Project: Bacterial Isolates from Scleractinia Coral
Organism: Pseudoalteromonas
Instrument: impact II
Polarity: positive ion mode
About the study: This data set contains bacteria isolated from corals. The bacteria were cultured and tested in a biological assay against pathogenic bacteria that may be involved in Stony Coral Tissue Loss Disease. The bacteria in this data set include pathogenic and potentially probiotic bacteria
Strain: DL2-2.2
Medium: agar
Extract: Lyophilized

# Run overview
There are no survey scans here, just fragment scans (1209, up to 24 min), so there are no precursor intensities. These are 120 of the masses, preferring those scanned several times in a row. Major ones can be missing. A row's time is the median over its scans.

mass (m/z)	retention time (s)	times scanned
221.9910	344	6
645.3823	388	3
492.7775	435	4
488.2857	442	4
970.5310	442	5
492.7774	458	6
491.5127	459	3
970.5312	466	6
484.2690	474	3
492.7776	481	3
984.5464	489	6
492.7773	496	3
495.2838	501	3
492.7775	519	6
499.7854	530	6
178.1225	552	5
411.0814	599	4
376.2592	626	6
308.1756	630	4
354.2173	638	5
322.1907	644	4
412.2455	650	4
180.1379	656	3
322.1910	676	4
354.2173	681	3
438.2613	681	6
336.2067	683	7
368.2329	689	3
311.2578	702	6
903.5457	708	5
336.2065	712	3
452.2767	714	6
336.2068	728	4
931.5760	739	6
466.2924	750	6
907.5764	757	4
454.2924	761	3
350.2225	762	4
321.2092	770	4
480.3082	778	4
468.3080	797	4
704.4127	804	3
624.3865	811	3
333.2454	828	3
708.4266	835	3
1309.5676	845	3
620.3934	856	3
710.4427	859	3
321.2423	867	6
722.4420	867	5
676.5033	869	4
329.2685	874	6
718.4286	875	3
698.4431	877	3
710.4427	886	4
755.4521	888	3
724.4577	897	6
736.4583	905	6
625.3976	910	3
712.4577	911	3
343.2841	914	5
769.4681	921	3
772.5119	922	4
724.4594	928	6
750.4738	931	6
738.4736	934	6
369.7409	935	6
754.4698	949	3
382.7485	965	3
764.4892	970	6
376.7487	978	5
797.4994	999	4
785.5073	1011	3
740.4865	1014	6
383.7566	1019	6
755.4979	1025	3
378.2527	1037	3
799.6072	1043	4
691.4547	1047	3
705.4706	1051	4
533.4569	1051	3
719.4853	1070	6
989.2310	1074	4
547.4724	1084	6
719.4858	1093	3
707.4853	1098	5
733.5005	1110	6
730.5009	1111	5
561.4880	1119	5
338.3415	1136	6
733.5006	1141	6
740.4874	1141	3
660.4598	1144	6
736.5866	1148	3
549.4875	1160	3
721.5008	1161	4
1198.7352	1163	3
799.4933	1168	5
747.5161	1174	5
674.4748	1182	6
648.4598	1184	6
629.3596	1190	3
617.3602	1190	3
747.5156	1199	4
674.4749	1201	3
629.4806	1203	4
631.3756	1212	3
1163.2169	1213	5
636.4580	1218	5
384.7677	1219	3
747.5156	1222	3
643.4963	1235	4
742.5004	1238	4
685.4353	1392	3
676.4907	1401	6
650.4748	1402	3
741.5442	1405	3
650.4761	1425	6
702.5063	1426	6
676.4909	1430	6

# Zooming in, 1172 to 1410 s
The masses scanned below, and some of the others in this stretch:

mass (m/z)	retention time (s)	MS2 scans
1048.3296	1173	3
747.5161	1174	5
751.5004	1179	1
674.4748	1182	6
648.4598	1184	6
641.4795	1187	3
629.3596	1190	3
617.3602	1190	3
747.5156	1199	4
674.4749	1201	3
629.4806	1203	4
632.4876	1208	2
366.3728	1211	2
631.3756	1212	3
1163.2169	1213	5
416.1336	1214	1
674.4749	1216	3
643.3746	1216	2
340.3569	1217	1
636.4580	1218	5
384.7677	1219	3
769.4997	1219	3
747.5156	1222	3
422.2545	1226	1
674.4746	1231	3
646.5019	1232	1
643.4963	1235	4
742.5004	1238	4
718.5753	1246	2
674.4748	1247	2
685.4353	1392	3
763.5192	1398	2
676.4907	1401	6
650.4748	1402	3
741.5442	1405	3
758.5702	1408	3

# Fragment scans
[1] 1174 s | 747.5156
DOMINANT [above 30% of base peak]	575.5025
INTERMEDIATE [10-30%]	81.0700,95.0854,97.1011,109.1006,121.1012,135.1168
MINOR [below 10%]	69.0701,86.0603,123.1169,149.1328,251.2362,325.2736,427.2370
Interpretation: Tentative composition C40H76O10P+.
Fragment ions: 69.0701: C5H9+; 81.0700: C6H9+; 95.0854: C7H11+; 97.1011: C7H13+; 109.1006: C8H13+; 121.1012: C9H13+; 123.1169: C9H15+; 135.1168: C10H15+; 149.1328: C11H17+; 251.2362: C17H31O+; 325.2736: C20H37O3+; 575.5025: C37H67O4+ (C3H9O6P lost)

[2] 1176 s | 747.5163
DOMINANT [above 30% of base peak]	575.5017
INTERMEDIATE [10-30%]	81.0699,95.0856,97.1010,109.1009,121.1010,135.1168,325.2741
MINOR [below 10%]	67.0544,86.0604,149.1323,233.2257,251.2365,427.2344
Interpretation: Tentative composition C40H76O10P+.
Fragment ions: 67.0544: C5H7+; 81.0699: C6H9+; 95.0856: C7H11+; 97.1010: C7H13+; 109.1009: C8H13+; 121.1010: C9H13+; 135.1168: C10H15+; 149.1323: C11H17+; 233.2257: C17H29+; 251.2365: C17H31O+; 325.2741: C20H37O3+; 575.5017: C37H67O4+ (C3H9O6P lost)

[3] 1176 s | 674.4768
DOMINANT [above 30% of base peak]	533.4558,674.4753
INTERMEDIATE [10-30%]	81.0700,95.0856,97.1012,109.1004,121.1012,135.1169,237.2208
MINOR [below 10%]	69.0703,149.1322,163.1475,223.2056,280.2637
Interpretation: [M+H]+ of PE 31:2, C36H68NO8P (rule-based lipid annotation).
Fragment ions: 69.0703: C5H9+; 81.0700: C6H9+; 95.0856: C7H11+; 97.1012: C7H13+; 109.1004: C8H13+; 121.1012: C9H13+; 135.1169: C10H15+; 149.1322: C11H17+; 163.1475: C12H19+; 223.2056: C15H27O+; 237.2208: C16H29O+; 280.2637: C18H34NO+; 533.4558: C34H61O4+ (C2H8NO4P lost); 674.4753: precursor

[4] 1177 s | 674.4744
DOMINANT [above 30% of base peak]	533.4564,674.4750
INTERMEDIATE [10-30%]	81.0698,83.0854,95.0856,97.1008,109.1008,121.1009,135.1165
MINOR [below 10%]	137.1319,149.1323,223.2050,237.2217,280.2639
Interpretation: [M+H]+ of PE 31:2, C36H68NO8P (rule-based lipid annotation). Sum composition; the individual chains are not resolved.
Fragment ions: 81.0698: C6H9+; 83.0854: C6H11+; 95.0856: C7H11+; 97.1008: C7H13+; 109.1008: C8H13+; 121.1009: C9H13+; 135.1165: C10H15+; 137.1319: C10H17+; 149.1323: C11H17+; 223.2050: C15H27O+; 237.2217: C16H29O+; 280.2639: C18H34NO+; 533.4564: C34H61O4+ (C2H8NO4P lost); 674.4750: precursor

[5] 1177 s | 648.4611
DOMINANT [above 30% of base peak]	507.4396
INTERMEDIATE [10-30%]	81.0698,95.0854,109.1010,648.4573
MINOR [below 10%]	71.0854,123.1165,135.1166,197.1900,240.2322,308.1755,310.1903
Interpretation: [M+H]+ of PE 29:1, C34H66NO8P (rule-based lipid annotation).
Fragment ions: 71.0854: C5H11+; 81.0698: C6H9+; 95.0854: C7H11+; 109.1010: C8H13+; 123.1165: C9H15+; 135.1166: C10H15+; 197.1900: C13H25O+; 240.2322: C15H30NO+; 507.4396: C32H59O4+ (C2H8NO4P lost); 648.4573: precursor

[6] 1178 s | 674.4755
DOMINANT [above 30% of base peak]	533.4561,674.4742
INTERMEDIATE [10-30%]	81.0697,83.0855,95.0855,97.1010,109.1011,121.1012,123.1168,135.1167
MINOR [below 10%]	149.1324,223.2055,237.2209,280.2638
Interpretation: Level 3: PE 31:2 | C36H68NO8P | [M+H]+.
Fragment ions: 81.0697: C6H9+; 83.0855: C6H11+; 95.0855: C7H11+; 97.1010: C7H13+; 109.1011: C8H13+; 121.1012: C9H13+; 123.1168: C9H15+; 135.1167: C10H15+; 149.1324: C11H17+; 223.2055: C15H27O+; 237.2209: C16H29O+; 280.2638: C18H34NO+; 533.4561: C34H61O4+ (C2H8NO4P lost); 674.4742: precursor

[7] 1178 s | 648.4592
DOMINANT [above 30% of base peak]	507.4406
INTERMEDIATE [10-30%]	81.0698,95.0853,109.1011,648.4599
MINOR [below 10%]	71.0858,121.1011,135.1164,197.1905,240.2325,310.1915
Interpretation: Level 3: PE 29:1 | C34H66NO8P | [M+H]+.
Fragment ions: 71.0858: C5H11+; 81.0698: C6H9+; 95.0853: C7H11+; 109.1011: C8H13+; 121.1011: C9H13+; 135.1164: C10H15+; 197.1905: C13H25O+; 240.2325: C15H30NO+; 507.4406: C32H59O4+ (C2H8NO4P lost); 648.4599: precursor

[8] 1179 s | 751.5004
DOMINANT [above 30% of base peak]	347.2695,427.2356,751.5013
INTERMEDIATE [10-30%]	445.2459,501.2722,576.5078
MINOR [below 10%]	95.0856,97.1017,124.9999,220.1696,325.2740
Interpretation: Small ions: 95.0856 C7H11+. Candidate ion formulas, none certain: C41H72N2O8P+ 0.23. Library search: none.

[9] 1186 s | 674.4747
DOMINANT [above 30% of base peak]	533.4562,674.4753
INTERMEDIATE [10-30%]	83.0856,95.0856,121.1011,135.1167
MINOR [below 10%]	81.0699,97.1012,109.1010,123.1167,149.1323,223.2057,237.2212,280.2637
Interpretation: [M+H]+ of PE 31:2, C36H68NO8P (rule-based lipid annotation).
Fragment ions: 81.0699: C6H9+; 83.0856: C6H11+; 95.0856: C7H11+; 97.1012: C7H13+; 109.1010: C8H13+; 121.1011: C9H13+; 123.1167: C9H15+; 135.1167: C10H15+; 149.1323: C11H17+; 223.2057: C15H27O+; 237.2212: C16H29O+; 280.2637: C18H34NO+; 533.4562: C34H61O4+ (C2H8NO4P lost); 674.4753: precursor

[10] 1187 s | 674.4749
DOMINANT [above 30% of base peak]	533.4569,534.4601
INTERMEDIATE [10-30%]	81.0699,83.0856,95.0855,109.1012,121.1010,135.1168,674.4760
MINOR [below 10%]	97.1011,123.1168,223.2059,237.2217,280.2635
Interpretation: Fragments are those of a phosphatidylethanolamine. Mass fits PE 31:2, C36H68NO8P, as [M+H]+. Sum composition; the individual chains are not resolved.
Fragment ions: 81.0699: C6H9+; 83.0856: C6H11+; 95.0855: C7H11+; 97.1011: C7H13+; 109.1012: C8H13+; 121.1010: C9H13+; 123.1168: C9H15+; 135.1168: C10H15+; 223.2059: C15H27O+; 237.2217: C16H29O+; 280.2635: C18H34NO+; 533.4569: C34H61O4+ (C2H8NO4P lost); 674.4760: precursor

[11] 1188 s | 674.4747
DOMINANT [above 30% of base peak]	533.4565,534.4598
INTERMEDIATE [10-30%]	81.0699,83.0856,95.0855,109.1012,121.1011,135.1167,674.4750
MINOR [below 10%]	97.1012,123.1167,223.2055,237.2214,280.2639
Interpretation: Lipid: PE 31:2 (C36H68NO8P, [M+H]+).
Fragment ions: 81.0699: C6H9+; 83.0856: C6H11+; 95.0855: C7H11+; 97.1012: C7H13+; 109.1012: C8H13+; 121.1011: C9H13+; 123.1167: C9H15+; 135.1167: C10H15+; 223.2055: C15H27O+; 237.2214: C16H29O+; 280.2639: C18H34NO+; 533.4565: C34H61O4+ (C2H8NO4P lost); 674.4750: precursor

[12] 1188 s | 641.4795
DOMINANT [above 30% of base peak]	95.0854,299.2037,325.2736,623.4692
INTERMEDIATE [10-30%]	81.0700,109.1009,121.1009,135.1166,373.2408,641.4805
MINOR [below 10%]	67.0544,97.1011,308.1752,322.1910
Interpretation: Losses from the precursor: H2O to 623.4692. Small ions: 135.1166 C10H15+, 121.1009 C9H13+, 109.1009 C8H13+, 97.1011 C7H13+, 95.0854 C7H11+, 81.0700 C6H9+, 67.0544 C5H7+. Formula: undetermined. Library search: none.

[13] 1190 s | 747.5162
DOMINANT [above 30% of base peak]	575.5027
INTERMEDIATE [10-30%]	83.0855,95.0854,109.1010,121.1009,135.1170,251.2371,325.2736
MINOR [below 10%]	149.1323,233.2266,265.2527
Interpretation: Tentative composition C40H76O10P+.
Fragment ions: 83.0855: C6H11+; 95.0854: C7H11+; 109.1010: C8H13+; 121.1009: C9H13+; 135.1170: C10H15+; 149.1323: C11H17+; 233.2266: C17H29+; 251.2371: C17H31O+; 265.2527: C18H33O+; 325.2736: C20H37O3+; 575.5027: C37H67O4+ (C3H9O6P lost)

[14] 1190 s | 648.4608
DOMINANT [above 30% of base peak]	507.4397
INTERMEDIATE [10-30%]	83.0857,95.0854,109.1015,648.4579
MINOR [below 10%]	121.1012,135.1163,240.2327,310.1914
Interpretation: Lipid: PE 29:1 (C34H66NO8P, [M+H]+).
Fragment ions: 83.0857: C6H11+; 95.0854: C7H11+; 109.1015: C8H13+; 121.1012: C9H13+; 135.1163: C10H15+; 240.2327: C15H30NO+; 507.4397: C32H59O4+ (C2H8NO4P lost); 648.4579: precursor

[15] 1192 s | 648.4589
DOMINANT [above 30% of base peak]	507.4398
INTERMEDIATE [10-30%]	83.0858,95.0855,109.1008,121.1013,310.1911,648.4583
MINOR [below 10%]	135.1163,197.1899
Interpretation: phosphatidylethanolamine; PE 29:1; C34H66NO8P; [M+H]+.
Fragment ions: 83.0858: C6H11+; 95.0855: C7H11+; 109.1008: C8H13+; 121.1013: C9H13+; 135.1163: C10H15+; 197.1899: C13H25O+; 507.4398: C32H59O4+ (C2H8NO4P lost); 648.4583: precursor

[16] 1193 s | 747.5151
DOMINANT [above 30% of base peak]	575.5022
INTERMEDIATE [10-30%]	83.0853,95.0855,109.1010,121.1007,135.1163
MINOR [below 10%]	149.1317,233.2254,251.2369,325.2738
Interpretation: Tentative composition C40H76O10P+.
Fragment ions: 83.0853: C6H11+; 95.0855: C7H11+; 109.1010: C8H13+; 121.1007: C9H13+; 135.1163: C10H15+; 149.1317: C11H17+; 233.2254: C17H29+; 251.2369: C17H31O+; 325.2738: C20H37O3+; 575.5022: C37H67O4+ (C3H9O6P lost)

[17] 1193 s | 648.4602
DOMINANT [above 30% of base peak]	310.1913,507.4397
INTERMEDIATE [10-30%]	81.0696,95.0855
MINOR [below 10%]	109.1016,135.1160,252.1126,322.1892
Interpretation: [M+H]+ of PE 29:1, C34H66NO8P (rule-based lipid annotation).
Fragment ions: 81.0696: C6H9+; 95.0855: C7H11+; 109.1016: C8H13+; 135.1160: C10H15+; 507.4397: C32H59O4+ (C2H8NO4P lost)

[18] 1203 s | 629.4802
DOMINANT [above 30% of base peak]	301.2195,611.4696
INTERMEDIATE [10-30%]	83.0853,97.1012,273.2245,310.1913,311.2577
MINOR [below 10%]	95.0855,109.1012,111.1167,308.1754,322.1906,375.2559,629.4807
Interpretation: Losses from the precursor: H2O to 611.4696. Small ions: 111.1167 C8H15+, 109.1012 C8H13+, 97.1012 C7H13+, 95.0855 C7H11+, 83.0853 C6H11+. Formula: undetermined. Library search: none.

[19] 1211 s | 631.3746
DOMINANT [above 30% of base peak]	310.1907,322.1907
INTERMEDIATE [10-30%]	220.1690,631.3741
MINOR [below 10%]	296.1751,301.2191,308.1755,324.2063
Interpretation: Tentative composition C39H47N6O2+. (p = 0.58).
Fragment ions: 220.1690: C14H22NO+; 296.1751: C18H22N3O+; 308.1755: C19H22N3O+; 310.1907: C19H24N3O+; 322.1907: C20H24N3O+; 324.2063: C20H26N3O+; 631.3741: precursor

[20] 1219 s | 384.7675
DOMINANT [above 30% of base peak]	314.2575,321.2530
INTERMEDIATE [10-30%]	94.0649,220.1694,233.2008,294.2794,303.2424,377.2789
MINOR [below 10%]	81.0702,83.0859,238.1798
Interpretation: Small ions: 94.0649 C6H8N+, 81.0702 C6H9+. Formula: undetermined. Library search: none.

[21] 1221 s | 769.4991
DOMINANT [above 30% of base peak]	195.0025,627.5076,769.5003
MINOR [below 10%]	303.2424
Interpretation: Tentative composition C40H75NaO10P+.
Fragment ions: 195.0025: C3H9NaO6P+; 769.5003: precursor

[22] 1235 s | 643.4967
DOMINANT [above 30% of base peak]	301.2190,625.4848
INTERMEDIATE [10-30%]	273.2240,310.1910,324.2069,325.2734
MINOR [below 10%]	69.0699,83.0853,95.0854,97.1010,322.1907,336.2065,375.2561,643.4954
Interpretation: Losses from the precursor: H2O to 625.4848. Small ions: 97.1010 C7H13+, 95.0854 C7H11+, 83.0853 C6H11+. Formula: undetermined. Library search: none.

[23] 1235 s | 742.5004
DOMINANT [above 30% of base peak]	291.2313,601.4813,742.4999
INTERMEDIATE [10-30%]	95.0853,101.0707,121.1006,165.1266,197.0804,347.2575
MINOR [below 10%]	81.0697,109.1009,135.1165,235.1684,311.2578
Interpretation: Losses from the precursor: C2H8NO4P to 601.4813. Small ions: 135.1165 C10H15+, 121.1006 C9H13+, 109.1009 C8H13+, 101.0707 C4H9N2O+, 95.0853 C7H11+, 81.0697 C6H9+. Formula: undetermined. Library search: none.

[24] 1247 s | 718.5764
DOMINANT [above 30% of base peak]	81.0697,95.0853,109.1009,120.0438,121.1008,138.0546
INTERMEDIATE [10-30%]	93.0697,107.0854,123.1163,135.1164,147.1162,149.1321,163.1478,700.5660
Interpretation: Losses from the precursor: H2O to 700.5660. Candidate ion formulas, none certain: C40H81NO7P+ 0.67; C47H76NO4+ 0.15. Top candidate: [M+H]+ of C40H80NO7P. If C40H81NO7P+: peaks explained: 700.5660 C40H79NO6P+, 163.1478 C12H19+, 149.1321 C11H17+, 147.1162 C11H15+, 138.0546 C7H8NO2+, 135.1164 C10H15+, 123.1163 C9H15+, 121.1008 C9H13+, 120.0438 C7H6NO+, 109.1009 C8H13+, 107.0854 C8H11+, 95.0853 C7H11+, 93.0697 C7H9+, 81.0697 C6H9+. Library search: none.

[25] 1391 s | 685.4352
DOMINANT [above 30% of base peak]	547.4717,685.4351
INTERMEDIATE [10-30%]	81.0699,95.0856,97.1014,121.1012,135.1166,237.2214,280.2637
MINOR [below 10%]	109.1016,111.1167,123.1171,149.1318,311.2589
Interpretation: Tentative composition C42H63NaO4P+. Another ion of the same compound would help confirm this.

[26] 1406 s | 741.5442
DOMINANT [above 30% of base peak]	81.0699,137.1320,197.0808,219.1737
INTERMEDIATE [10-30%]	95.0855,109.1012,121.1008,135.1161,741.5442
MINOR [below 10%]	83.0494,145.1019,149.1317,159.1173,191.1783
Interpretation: Candidate ion formulas, none certain: C49H73O5+ 0.60. Top candidate: [M+H]+ of C49H72O5. If C49H73O5+: assigned ions: 219.1737 C15H23O+, 197.0808 C10H13O4+, 191.1783 C14H23+, 159.1173 C12H15+, 149.1317 C11H17+, 145.1019 C11H13+, 137.1320 C10H17+, 135.1161 C10H15+, 121.1008 C9H13+, 109.1012 C8H13+, 95.0855 C7H11+, 83.0494 C5H7O+, 81.0699 C6H9+. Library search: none.

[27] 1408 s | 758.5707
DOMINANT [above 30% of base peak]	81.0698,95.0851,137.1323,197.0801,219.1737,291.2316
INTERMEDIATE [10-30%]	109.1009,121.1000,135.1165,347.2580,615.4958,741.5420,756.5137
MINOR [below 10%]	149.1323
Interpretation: Tentative composition C42H81NO8P+. (p = 0.87). Class: Glycerophospholipids. A better scan would help confirm this.
Fragment ions: 81.0698: C6H9+; 95.0851: C7H11+; 109.1009: C8H13+; 135.1165: C10H15+; 137.1323: C10H17+; 149.1323: C11H17+; 197.0801: C10H13O4+; 219.1737: C15H23O+; 291.2316: C19H31O2+; 347.2580: C22H35O3+; 615.4958: C39H67O5+; 741.5420: C42H78O8P+ (NH3 lost)

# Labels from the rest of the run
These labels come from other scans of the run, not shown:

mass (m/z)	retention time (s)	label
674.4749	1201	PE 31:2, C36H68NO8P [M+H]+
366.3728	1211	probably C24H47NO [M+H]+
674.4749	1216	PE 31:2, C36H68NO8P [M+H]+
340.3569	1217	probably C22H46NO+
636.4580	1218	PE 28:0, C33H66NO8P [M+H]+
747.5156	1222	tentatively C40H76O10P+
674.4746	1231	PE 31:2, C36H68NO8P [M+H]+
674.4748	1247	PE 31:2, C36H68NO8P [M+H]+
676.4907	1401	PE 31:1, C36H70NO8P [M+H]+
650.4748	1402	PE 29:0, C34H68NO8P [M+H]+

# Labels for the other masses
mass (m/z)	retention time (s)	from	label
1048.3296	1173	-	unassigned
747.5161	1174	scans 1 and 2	tentatively C40H76O10P+
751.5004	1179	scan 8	unassigned
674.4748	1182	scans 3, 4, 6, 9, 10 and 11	PE 31:2, C36H68NO8P [M+H]+
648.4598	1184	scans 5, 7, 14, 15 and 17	PE 29:1, C34H66NO8P [M+H]+
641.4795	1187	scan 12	unassigned
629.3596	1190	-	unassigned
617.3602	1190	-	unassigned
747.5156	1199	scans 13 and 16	tentatively C40H76O10P+
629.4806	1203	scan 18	unassigned
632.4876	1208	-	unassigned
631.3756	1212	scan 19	tentatively C39H47N6O2+
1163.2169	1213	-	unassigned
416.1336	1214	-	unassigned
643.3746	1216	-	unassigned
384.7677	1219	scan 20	unassigned
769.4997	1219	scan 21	tentatively C40H75NaO10P+
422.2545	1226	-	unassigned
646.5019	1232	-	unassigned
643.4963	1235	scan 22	unassigned
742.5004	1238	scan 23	unassigned
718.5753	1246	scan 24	unassigned
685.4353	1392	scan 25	tentatively C42H63NaO4P+
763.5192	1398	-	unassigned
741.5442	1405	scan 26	unassigned
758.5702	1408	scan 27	tentatively C42H81NO8P+